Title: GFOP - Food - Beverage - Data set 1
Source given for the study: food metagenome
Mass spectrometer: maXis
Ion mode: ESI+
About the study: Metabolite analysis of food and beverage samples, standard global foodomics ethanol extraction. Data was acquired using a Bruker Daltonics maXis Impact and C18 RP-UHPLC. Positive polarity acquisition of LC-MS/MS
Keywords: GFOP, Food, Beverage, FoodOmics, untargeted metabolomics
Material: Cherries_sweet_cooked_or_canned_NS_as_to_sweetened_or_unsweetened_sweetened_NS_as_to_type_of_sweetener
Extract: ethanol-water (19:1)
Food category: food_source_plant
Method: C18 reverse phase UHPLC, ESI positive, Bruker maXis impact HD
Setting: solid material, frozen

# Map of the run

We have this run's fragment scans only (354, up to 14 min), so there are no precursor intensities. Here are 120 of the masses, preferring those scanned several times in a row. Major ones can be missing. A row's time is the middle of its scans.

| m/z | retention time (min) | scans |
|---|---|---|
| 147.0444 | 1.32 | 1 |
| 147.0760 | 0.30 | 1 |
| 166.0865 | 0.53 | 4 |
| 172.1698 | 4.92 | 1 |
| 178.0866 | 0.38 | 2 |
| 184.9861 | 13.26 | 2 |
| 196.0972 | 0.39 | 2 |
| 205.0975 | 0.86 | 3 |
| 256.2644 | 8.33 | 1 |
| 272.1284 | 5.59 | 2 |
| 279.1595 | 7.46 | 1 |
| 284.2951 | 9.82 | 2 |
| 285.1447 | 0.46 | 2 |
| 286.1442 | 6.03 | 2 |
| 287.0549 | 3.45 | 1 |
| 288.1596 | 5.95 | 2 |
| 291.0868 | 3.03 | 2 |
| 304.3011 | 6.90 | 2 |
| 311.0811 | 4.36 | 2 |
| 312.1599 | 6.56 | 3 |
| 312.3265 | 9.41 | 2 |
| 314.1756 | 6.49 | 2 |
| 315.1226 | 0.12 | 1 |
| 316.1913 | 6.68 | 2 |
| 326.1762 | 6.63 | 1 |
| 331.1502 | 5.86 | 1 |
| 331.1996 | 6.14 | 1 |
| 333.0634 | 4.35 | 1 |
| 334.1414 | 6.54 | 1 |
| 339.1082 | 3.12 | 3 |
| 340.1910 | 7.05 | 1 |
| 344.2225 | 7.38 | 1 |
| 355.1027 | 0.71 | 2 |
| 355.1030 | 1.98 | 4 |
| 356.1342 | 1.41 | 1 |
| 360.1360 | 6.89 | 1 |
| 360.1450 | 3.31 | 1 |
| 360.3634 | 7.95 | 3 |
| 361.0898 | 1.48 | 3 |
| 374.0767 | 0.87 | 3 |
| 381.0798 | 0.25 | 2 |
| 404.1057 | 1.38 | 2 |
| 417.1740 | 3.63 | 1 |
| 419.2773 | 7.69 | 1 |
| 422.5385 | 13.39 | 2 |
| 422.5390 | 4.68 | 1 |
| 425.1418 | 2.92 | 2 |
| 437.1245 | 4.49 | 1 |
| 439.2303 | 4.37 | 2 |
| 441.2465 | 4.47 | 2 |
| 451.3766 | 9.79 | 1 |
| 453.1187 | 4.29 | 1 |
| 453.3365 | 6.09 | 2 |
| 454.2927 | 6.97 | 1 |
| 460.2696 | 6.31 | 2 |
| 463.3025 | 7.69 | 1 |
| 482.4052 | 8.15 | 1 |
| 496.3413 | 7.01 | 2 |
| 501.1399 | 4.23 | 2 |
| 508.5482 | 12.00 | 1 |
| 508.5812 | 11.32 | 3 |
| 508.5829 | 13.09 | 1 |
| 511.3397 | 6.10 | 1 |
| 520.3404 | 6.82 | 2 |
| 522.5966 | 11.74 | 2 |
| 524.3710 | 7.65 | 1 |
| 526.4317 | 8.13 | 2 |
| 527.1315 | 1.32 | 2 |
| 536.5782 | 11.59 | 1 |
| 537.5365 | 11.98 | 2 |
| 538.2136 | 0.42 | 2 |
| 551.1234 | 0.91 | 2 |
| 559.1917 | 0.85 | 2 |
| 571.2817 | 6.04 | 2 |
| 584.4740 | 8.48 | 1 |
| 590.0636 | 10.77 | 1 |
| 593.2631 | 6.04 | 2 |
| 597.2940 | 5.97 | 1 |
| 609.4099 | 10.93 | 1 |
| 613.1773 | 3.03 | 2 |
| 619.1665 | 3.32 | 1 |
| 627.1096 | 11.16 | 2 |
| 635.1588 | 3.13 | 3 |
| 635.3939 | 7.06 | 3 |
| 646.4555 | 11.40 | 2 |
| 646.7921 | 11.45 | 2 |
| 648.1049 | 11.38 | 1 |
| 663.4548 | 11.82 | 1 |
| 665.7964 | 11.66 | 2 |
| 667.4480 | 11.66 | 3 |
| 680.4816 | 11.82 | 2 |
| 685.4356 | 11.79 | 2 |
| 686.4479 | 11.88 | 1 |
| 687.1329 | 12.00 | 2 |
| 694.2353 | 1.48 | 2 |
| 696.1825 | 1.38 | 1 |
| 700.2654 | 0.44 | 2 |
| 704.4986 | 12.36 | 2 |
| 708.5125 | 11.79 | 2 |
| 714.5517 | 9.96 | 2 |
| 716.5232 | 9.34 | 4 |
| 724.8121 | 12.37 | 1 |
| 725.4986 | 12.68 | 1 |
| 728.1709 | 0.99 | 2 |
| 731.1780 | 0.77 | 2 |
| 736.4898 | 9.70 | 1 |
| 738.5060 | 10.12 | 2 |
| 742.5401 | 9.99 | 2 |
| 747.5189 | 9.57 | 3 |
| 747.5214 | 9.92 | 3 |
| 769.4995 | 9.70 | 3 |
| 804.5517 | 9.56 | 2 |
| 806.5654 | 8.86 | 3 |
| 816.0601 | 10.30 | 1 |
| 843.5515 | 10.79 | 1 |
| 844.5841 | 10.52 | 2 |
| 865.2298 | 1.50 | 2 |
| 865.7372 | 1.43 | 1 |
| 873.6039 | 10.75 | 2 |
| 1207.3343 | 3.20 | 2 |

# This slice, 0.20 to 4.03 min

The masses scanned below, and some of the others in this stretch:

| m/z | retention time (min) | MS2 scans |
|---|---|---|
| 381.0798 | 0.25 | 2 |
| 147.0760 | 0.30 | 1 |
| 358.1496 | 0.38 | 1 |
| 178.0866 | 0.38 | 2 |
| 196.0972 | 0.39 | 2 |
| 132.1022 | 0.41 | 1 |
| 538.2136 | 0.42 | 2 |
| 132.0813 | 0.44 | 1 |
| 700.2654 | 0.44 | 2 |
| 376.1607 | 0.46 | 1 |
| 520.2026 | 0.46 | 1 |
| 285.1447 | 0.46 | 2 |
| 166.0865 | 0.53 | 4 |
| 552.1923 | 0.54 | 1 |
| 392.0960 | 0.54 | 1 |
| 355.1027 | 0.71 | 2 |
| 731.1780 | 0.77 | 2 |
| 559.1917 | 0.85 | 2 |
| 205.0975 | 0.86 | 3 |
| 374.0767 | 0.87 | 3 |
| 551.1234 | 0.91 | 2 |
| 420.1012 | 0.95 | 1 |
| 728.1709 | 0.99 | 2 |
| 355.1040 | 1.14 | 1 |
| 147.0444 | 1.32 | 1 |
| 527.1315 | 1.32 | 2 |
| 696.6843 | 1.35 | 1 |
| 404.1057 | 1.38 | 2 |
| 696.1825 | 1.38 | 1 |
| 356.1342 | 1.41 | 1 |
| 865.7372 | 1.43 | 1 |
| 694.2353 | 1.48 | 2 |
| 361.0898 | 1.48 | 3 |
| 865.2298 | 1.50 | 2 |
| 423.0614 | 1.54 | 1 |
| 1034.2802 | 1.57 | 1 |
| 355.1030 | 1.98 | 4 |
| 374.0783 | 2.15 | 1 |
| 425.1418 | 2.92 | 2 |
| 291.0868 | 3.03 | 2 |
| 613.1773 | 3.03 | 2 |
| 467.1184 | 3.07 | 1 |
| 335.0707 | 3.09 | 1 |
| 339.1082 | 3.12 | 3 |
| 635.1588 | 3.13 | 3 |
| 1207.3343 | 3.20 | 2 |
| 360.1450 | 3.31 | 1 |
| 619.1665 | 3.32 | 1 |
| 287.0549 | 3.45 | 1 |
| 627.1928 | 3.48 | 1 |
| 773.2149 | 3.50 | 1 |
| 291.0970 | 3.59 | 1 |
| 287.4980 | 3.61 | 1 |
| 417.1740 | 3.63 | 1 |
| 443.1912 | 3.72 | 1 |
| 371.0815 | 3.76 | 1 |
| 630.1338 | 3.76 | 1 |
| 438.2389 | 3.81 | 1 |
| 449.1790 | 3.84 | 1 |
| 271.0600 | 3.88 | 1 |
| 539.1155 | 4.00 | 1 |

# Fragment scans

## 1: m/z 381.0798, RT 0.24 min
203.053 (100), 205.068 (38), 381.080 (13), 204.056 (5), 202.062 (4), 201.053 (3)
Tentative composition C15H18NaO10+. A better scan would help confirm this. Estimated probability 0.76.
Peak assignments: m/z 381.080 C15H18NaO10+ (precursor); m/z 203.053 C6H12NaO6+

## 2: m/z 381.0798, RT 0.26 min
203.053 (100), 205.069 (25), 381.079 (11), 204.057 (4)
Tentative composition C15H18NaO10+. A better scan would help confirm this. Estimated probability 0.76.
Peak assignments: m/z 381.079 C15H18NaO10+ (precursor); m/z 203.053 C6H12NaO6+

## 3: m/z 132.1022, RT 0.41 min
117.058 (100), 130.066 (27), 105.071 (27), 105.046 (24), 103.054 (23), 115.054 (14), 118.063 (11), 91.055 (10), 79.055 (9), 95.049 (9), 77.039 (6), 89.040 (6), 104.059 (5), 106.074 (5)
The ion is C6H14NO2+. Much of the strong signal is not assigned to this ion.

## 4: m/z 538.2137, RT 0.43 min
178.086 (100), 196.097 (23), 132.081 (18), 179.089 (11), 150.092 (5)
Tentative composition C22H36NO14+. Estimated probability 0.77.
Peak assignments: m/z 196.097 C10H14NO3+; m/z 178.086 C10H12NO2+; m/z 150.092 C9H12NO+; m/z 132.081 C9H10N+

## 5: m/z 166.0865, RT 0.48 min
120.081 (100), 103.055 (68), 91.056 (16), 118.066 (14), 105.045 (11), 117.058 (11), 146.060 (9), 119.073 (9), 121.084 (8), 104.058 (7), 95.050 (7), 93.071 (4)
Tentatively Phenylalanine, NC(Cc1ccccc1)C(=O)O (C9H11NO2, [M+H]+). Estimated probability 0.65.
Candidates for C9H11NO2 [M+H]+, with the chance of each: Phenylalanine, NC(Cc1ccccc1)C(=O)O, p=0.65; not listed, p=0.35
Peak assignments: m/z 120.081 C8H10N+; m/z 118.066 C8H8N+; m/z 117.058 C8H7N+•; m/z 103.055 C8H7+; m/z 93.071 C7H9+

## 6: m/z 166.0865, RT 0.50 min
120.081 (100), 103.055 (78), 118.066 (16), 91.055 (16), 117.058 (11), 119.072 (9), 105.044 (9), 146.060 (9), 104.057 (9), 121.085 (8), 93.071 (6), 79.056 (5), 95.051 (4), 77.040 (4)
Tentatively Phenylalanine, NC(Cc1ccccc1)C(=O)O (C9H11NO2, [M+H]+). Estimated probability 0.66.
Candidates for C9H11NO2 [M+H]+, with the chance of each: Phenylalanine, NC(Cc1ccccc1)C(=O)O, p=0.66; not listed, p=0.34
Peak assignments: m/z 120.081 C8H10N+; m/z 118.066 C8H8N+; m/z 117.058 C8H7N+•; m/z 103.055 C8H7+; m/z 93.071 C7H9+; m/z 91.055 C7H7+

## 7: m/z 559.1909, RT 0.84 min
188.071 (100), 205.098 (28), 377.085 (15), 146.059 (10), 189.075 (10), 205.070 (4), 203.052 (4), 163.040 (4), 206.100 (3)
No confident match or formula.

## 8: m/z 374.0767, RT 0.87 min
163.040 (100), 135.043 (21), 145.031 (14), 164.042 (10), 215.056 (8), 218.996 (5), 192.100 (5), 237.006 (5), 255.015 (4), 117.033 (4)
Unassigned.

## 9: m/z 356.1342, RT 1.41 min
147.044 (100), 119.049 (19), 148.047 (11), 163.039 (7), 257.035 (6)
Likely formula C16H18O8 ([M+NH4]+, ion C16H22NO8+). Estimated probability 0.72.
Candidates for C16H18O8 [M+NH4]+, with the chance of each: 4-P-Coumaroylquinic acid, O=C(C=Cc1ccc(O)cc1)OC1C(O)CC(O)(C(=O)O)CC1O, p=0.09; O=C(C=Cc1ccc(O)cc1)OC1CC(O)(C(=O)O)CC(O)C1O, p=0.07; not listed, p=0.84
Peak assignments: m/z 163.039 C9H7O3+; m/z 147.044 C9H7O2+; m/z 119.049 C8H7O+

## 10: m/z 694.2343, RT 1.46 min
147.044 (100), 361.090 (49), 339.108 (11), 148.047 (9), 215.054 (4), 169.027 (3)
Appears at about the same time as scan 9, and the two masses fit one molecule, C16H18O8, as [M+NH4]+ there and [2M+NH4]+ here. The ion is then C32H40NO16+.
Peak assignments: m/z 339.108 C16H19O8+; m/z 147.044 C9H7O2+

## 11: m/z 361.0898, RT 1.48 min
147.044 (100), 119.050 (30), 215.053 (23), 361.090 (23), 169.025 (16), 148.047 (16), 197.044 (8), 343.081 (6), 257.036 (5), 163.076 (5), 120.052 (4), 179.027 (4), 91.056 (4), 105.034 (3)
Appears at about the same time as scan 9, and together they fit one molecule, C16H18O8, as [M+NH4]+ there and [M+Na]+ here. [M+Na]+ of C16H18O8; probably O=C(C=Cc1ccc(O)cc1)OC1CC(O)(C(=O)O)CC(O)C1O or a near isomer. Estimated probability 0.72.
Candidates for C16H18O8 [M+Na]+, with the chance of each: O=C(C=Cc1ccc(O)cc1)OC1CC(O)(C(=O)O)CC(O)C1O, p=0.36; 4-P-Coumaroylquinic acid, O=C(C=Cc1ccc(O)cc1)OC1C(O)CC(O)(C(=O)O)CC1O, p=0.04; not listed, p=0.60
Peak assignments: m/z 361.090 C16H18NaO8+ (precursor); m/z 215.053 C7H12NaO6+; m/z 163.076 C10H11O2+; m/z 147.044 C9H7O2+; m/z 119.050 C8H7O+

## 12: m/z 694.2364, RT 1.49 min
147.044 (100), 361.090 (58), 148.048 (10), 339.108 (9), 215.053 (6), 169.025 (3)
Appears at about the same time as scan 11, and together they fit one molecule, C16H18O8, as [M+Na]+ there and [2M+NH4]+ here. So this ion is probably C32H40NO16+.
Peak assignments: m/z 339.108 C16H19O8+; m/z 147.044 C9H7O2+

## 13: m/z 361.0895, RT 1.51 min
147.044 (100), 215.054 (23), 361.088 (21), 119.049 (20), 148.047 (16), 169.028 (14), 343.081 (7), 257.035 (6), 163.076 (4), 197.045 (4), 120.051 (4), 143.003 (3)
Comes out with scan 9, and the two masses fit one molecule, C16H18O8, as [M+NH4]+ there and [M+Na]+ here. [M+Na]+ of C16H18O8; probably O=C(C=Cc1ccc(O)cc1)OC1CC(O)(C(=O)O)CC(O)C1O or a near isomer. Estimated probability 0.72.
Candidates for C16H18O8 [M+Na]+, with the chance of each: O=C(C=Cc1ccc(O)cc1)OC1CC(O)(C(=O)O)CC(O)C1O, p=0.36; 4-P-Coumaroylquinic acid, O=C(C=Cc1ccc(O)cc1)OC1C(O)CC(O)(C(=O)O)CC1O, p=0.04; not listed, p=0.60
Peak assignments: m/z 361.088 C16H18NaO8+ (precursor); m/z 343.081 C16H16NaO7+; m/z 215.054 C7H12NaO6+; m/z 163.076 C10H11O2+; m/z 147.044 C9H7O2+; m/z 119.049 C8H7O+

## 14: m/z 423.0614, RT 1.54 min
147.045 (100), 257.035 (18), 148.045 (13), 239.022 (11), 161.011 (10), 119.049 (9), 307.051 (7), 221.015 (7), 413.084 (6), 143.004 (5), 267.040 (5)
Candidate ion formulas, none certain: C16H15N4O8S+, score 0.52. If right, neutral C16H14N4O8S, [M+H]+. Under C16H15N4O8S+: assigned ions: 257.035 C8H9N4O4S+, 147.045 C9H7O2+, 119.049 C8H7O+.

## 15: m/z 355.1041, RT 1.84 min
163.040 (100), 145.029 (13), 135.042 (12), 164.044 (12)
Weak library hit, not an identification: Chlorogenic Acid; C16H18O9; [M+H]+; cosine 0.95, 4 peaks.

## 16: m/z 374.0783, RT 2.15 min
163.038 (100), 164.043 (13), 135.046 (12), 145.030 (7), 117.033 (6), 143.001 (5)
Candidate ion formulas, none certain: C15H17N3NaO5S+, score 0.18.

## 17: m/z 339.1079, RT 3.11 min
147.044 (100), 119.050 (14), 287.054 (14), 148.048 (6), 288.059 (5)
Tentatively O=C(C=Cc1ccc(O)cc1)OC1CC(O)(C(=O)O)CC(O)C1O (C16H18O8, [M+H]+). This ion alone may not settle the call. Estimated probability 0.65.
Peak assignments: m/z 147.044 C9H7O2+; m/z 119.050 C8H7O+

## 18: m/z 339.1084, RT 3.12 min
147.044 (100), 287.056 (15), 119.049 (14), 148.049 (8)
[M+H]+ of C16H18O8; a weak lead is 4-P-Coumaroylquinic acid, O=C(C=Cc1ccc(O)cc1)OC1C(O)CC(O)(C(=O)O)CC1O or something close to it. Estimated probability 0.58.
Peak assignments: m/z 287.056 C15H11O6+; m/z 147.044 C9H7O2+; m/z 119.049 C8H7O+

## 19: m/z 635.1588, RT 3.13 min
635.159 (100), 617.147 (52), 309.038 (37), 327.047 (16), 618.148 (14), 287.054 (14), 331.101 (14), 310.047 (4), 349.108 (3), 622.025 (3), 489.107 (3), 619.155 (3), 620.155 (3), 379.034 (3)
Likely formula C27H32O16 ([M+Na]+, ion C27H32NaO16+).

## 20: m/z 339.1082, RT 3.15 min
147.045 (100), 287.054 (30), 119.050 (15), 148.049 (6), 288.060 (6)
The ion is C16H19O8+. Estimated probability 0.97. Class: Cinnamic acids and derivatives. A better scan would help confirm this.
Peak assignments: m/z 147.045 C9H7O2+; m/z 119.050 C8H7O+

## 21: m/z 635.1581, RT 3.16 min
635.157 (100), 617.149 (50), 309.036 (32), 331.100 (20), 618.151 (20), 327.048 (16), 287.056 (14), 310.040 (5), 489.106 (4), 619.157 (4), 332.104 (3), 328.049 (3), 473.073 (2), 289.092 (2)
Likely formula C27H32O16 ([M+Na]+, ion C27H32NaO16+). Estimated probability 0.87.
Peak assignments: m/z 635.157 C27H32NaO16+ (precursor); m/z 617.149 C27H30NaO15+; m/z 331.100 C12H20NaO9+; m/z 327.048 C15H12NaO7+; m/z 287.056 C15H11O6+

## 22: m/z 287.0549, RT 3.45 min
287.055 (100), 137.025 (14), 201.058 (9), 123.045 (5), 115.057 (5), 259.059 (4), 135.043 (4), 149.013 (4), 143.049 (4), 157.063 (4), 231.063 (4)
Tentative composition C15H11O6+.

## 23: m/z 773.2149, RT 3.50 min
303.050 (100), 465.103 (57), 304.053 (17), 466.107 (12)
[M+H]+ of C33H40O21; a weak lead is CC1OC(OCC2OC(Oc3cc(O)c4c(=O)c(OC5OC(CO)C(O)C(O)C5O)c(-c5ccc(O)c(O)c5)oc4c3)C(O)C(O)C2O)C(O)C(O)C1O or something close to it. Estimated probability 0.53.
Peak assignments: m/z 465.103 C21H21O12+; m/z 303.050 C15H11O7+

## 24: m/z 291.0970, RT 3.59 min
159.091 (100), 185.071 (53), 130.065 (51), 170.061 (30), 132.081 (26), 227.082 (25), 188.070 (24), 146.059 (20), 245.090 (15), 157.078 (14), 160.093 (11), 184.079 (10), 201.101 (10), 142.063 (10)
Tentatively Malonyltryptophan, O=C(O)CC(=O)NC(Cc1c[nH]c2ccccc12)C(=O)O (C14H14N2O5, [M+H]+). Estimated probability 0.66. Class: Carboxylic acids and derivatives.
Candidates for C14H14N2O5 [M+H]+, with the chance of each: Malonyltryptophan, O=C(O)CC(=O)NC(Cc1c[nH]c2ccccc12)C(=O)O, p=0.66; not listed, p=0.34
Peak assignments: m/z 227.082 C13H11N2O2+; m/z 185.071 C11H9N2O+; m/z 170.061 C11H8NO+; m/z 159.091 C10H11N2+; m/z 132.081 C9H10N+; m/z 130.065 C9H8N+

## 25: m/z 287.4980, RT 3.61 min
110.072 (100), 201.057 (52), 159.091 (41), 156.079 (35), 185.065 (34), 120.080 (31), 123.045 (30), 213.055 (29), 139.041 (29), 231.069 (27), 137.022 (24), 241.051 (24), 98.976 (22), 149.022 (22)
Unassigned.

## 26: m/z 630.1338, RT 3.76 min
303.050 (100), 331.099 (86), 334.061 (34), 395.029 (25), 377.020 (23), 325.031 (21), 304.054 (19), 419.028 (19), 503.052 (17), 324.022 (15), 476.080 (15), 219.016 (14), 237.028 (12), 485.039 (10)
Unknown.

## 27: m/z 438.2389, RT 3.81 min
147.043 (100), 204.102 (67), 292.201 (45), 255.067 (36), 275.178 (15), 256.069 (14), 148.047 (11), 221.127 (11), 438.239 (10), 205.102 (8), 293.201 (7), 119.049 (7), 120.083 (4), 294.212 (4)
[M+H]+ of C25H31N3O4, probably Dicoumaroyl Spermidine, O=C(C=Cc1ccc(O)cc1)NCCCCNCCCNC(=O)C=Cc1ccc(O)cc1. Estimated probability 0.76.
Candidates for C25H31N3O4 [M+H]+, with the chance of each: Dicoumaroyl Spermidine, O=C(C=Cc1ccc(O)cc1)NCCCCNCCCNC(=O)C=Cc1ccc(O)cc1, p=0.76; O=C1CC(c2ccc(O)cc2)NCCCN(C(=O)C=Cc2ccc(O)cc2)CCCCN1, p=0.07; not listed, p=0.17
Peak assignments: m/z 438.239 C25H32N3O4+ (precursor); m/z 255.067 C15H11O4+; m/z 205.102 C16H13+; m/z 204.102 C12H14NO2+; m/z 147.043 C7H5N3O+•; m/z 119.049 C8H7O+

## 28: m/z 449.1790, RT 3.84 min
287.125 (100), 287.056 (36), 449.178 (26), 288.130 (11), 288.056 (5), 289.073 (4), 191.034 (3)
Likely formula C21H30O9 ([M+Na]+, ion C21H30NaO9+).

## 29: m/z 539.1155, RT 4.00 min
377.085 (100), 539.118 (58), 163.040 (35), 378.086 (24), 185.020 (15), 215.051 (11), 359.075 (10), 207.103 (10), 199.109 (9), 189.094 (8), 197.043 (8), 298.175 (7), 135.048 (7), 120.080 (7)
[M+Na]+ of C25H24O12; probably Isochlorogenic acid A, O=C(C=Cc1ccc(O)c(O)c1)OC1CC(O)(C(=O)O)CC(OC(=O)C=Cc2ccc(O)c(O)c2)C1O or a near isomer. Estimated probability 0.89. Class: Organooxygen compounds.
Candidates for C25H24O12 [M+Na]+, with the chance of each: Isochlorogenic acid A, O=C(C=Cc1ccc(O)c(O)c1)OC1CC(O)(C(=O)O)CC(OC(=O)C=Cc2ccc(O)c(O)c2)C1O, p=0.35; 3,4-di-O-caffeoylquinic acid, O=C(C=Cc1ccc(O)c(O)c1)OC1CC(O)(C(=O)O)CC(O)C1OC(=O)C=Cc1ccc(O)c(O)c1, p=0.10; Cynarin, O=C(C=Cc1ccc(O)c(O)c1)OC1CC(OC(=O)C=Cc2ccc(O)c(O)c2)(C(=O)O)CC(O)C1O, p=0.08; 1,4-Dicaffeoylquinic acid, O=C(C=Cc1ccc(O)c(O)c1)OC1C(O)CC(OC(=O)C=Cc2ccc(O)c(O)c2)(C(=O)O)CC1O, p=0.04; not listed, p=0.43
Peak assignments: m/z 539.118 C25H24NaO12+ (precursor); m/z 377.085 C16H18NaO9+; m/z 359.075 C16H16NaO8+; m/z 207.103 C12H15O3+; m/z 199.109 C12H16NaO+; m/z 197.043 C7H10NaO5+; m/z 163.040 C9H7O3+

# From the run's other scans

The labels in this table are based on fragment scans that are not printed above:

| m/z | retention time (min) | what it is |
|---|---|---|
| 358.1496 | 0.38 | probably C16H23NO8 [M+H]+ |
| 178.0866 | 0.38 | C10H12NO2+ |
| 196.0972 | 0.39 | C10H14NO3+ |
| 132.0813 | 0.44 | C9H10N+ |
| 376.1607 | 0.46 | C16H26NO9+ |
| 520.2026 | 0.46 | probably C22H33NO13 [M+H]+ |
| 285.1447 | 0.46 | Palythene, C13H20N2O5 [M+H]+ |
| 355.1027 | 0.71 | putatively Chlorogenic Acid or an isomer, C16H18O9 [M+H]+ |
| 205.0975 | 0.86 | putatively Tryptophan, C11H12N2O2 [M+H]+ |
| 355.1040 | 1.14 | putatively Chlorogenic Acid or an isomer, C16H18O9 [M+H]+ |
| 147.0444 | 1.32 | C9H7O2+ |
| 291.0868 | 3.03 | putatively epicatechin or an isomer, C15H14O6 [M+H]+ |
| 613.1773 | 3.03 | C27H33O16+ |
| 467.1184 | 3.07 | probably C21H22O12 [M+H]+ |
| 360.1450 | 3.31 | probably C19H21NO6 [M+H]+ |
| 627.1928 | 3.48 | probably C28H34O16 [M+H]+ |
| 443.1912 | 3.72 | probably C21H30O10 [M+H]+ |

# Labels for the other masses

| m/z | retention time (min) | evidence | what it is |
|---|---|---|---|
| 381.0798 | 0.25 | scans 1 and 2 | tentatively C15H18NaO10+ |
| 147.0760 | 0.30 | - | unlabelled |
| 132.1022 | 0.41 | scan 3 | probably C6H14NO2+ (the spectrum may be mixed) |
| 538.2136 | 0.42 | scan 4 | tentatively C22H36NO14+ |
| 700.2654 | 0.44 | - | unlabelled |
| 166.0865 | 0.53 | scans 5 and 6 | tentatively Phenylalanine, C9H11NO2 [M+H]+ |
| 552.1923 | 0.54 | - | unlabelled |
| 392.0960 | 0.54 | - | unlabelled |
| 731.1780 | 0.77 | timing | probably [2M+Na]+ of the molecule that gives 355.1027 (putatively Chlorogenic Acid or an isomer) |
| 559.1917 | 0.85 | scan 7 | unlabelled |
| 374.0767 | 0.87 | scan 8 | unlabelled |
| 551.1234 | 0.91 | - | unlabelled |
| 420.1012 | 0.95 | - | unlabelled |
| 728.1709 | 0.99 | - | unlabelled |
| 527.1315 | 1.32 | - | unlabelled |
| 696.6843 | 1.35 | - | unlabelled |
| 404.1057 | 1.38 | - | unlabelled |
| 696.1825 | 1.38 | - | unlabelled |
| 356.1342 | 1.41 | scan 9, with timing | probably [M+NH4]+ of the molecule that gives 361.0898 (likely O=C(C=Cc1ccc(O)cc1)OC1CC(O)(C(=O)O)CC(O)C1O or an isomer) |
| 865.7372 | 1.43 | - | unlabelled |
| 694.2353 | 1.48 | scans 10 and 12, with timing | probably [2M+NH4]+ of the molecule that gives 361.0898 (likely O=C(C=Cc1ccc(O)cc1)OC1CC(O)(C(=O)O)CC(O)C1O or an isomer) |
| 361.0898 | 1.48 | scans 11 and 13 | likely O=C(C=Cc1ccc(O)cc1)OC1CC(O)(C(=O)O)CC(O)C1O or an isomer, C16H18O8 [M+Na]+ |
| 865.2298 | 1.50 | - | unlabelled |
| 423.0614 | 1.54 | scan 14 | unlabelled |
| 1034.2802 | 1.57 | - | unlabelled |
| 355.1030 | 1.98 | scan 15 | unlabelled |
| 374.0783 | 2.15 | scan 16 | unlabelled |
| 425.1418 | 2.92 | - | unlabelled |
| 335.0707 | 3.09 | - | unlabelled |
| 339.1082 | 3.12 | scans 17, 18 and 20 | tentatively O=C(C=Cc1ccc(O)cc1)OC1CC(O)(C(=O)O)CC(O)C1O, C16H18O8 [M+H]+ |
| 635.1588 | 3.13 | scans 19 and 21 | probably C27H32O16 [M+Na]+ |
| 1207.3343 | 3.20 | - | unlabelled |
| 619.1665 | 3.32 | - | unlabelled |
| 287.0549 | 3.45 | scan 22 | tentatively C15H11O6+ |
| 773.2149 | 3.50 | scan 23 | tentatively CC1OC(OCC2OC(Oc3cc(O)c4c(=O)c(OC5OC(CO)C(O)C(O)C5O)c(-c5ccc(O)c(O)c5)oc4c3)C(O)C(O)C2O)C(O)C(O)C1O or an isomer, C33H40O21 [M+H]+ |
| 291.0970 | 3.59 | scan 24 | tentatively Malonyltryptophan, C14H14N2O5 [M+H]+ |
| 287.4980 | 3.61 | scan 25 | unlabelled |
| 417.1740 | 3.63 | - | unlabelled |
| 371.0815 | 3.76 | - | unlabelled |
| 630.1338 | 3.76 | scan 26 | unlabelled |
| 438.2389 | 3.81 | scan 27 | likely Dicoumaroyl Spermidine, C25H31N3O4 [M+H]+ |
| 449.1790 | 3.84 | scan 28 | probably C21H30O9 [M+Na]+ |
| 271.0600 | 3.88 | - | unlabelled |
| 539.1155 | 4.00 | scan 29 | likely Isochlorogenic acid A or an isomer, C25H24O12 [M+Na]+ |

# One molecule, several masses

- At 0.71 min, 2 masses probably come from one molecule, putatively Chlorogenic Acid or an isomer (C16H18O9): 355.1027 [M+H]+ and 731.1780 [2M+Na]+.
- At 1.48 min, 3 masses probably come from one molecule, likely O=C(C=Cc1ccc(O)cc1)OC1CC(O)(C(=O)O)CC(O)C1O or an isomer (C16H18O8): 361.0898 [M+Na]+, 356.1342 [M+NH4]+ and 694.2353 [2M+NH4]+.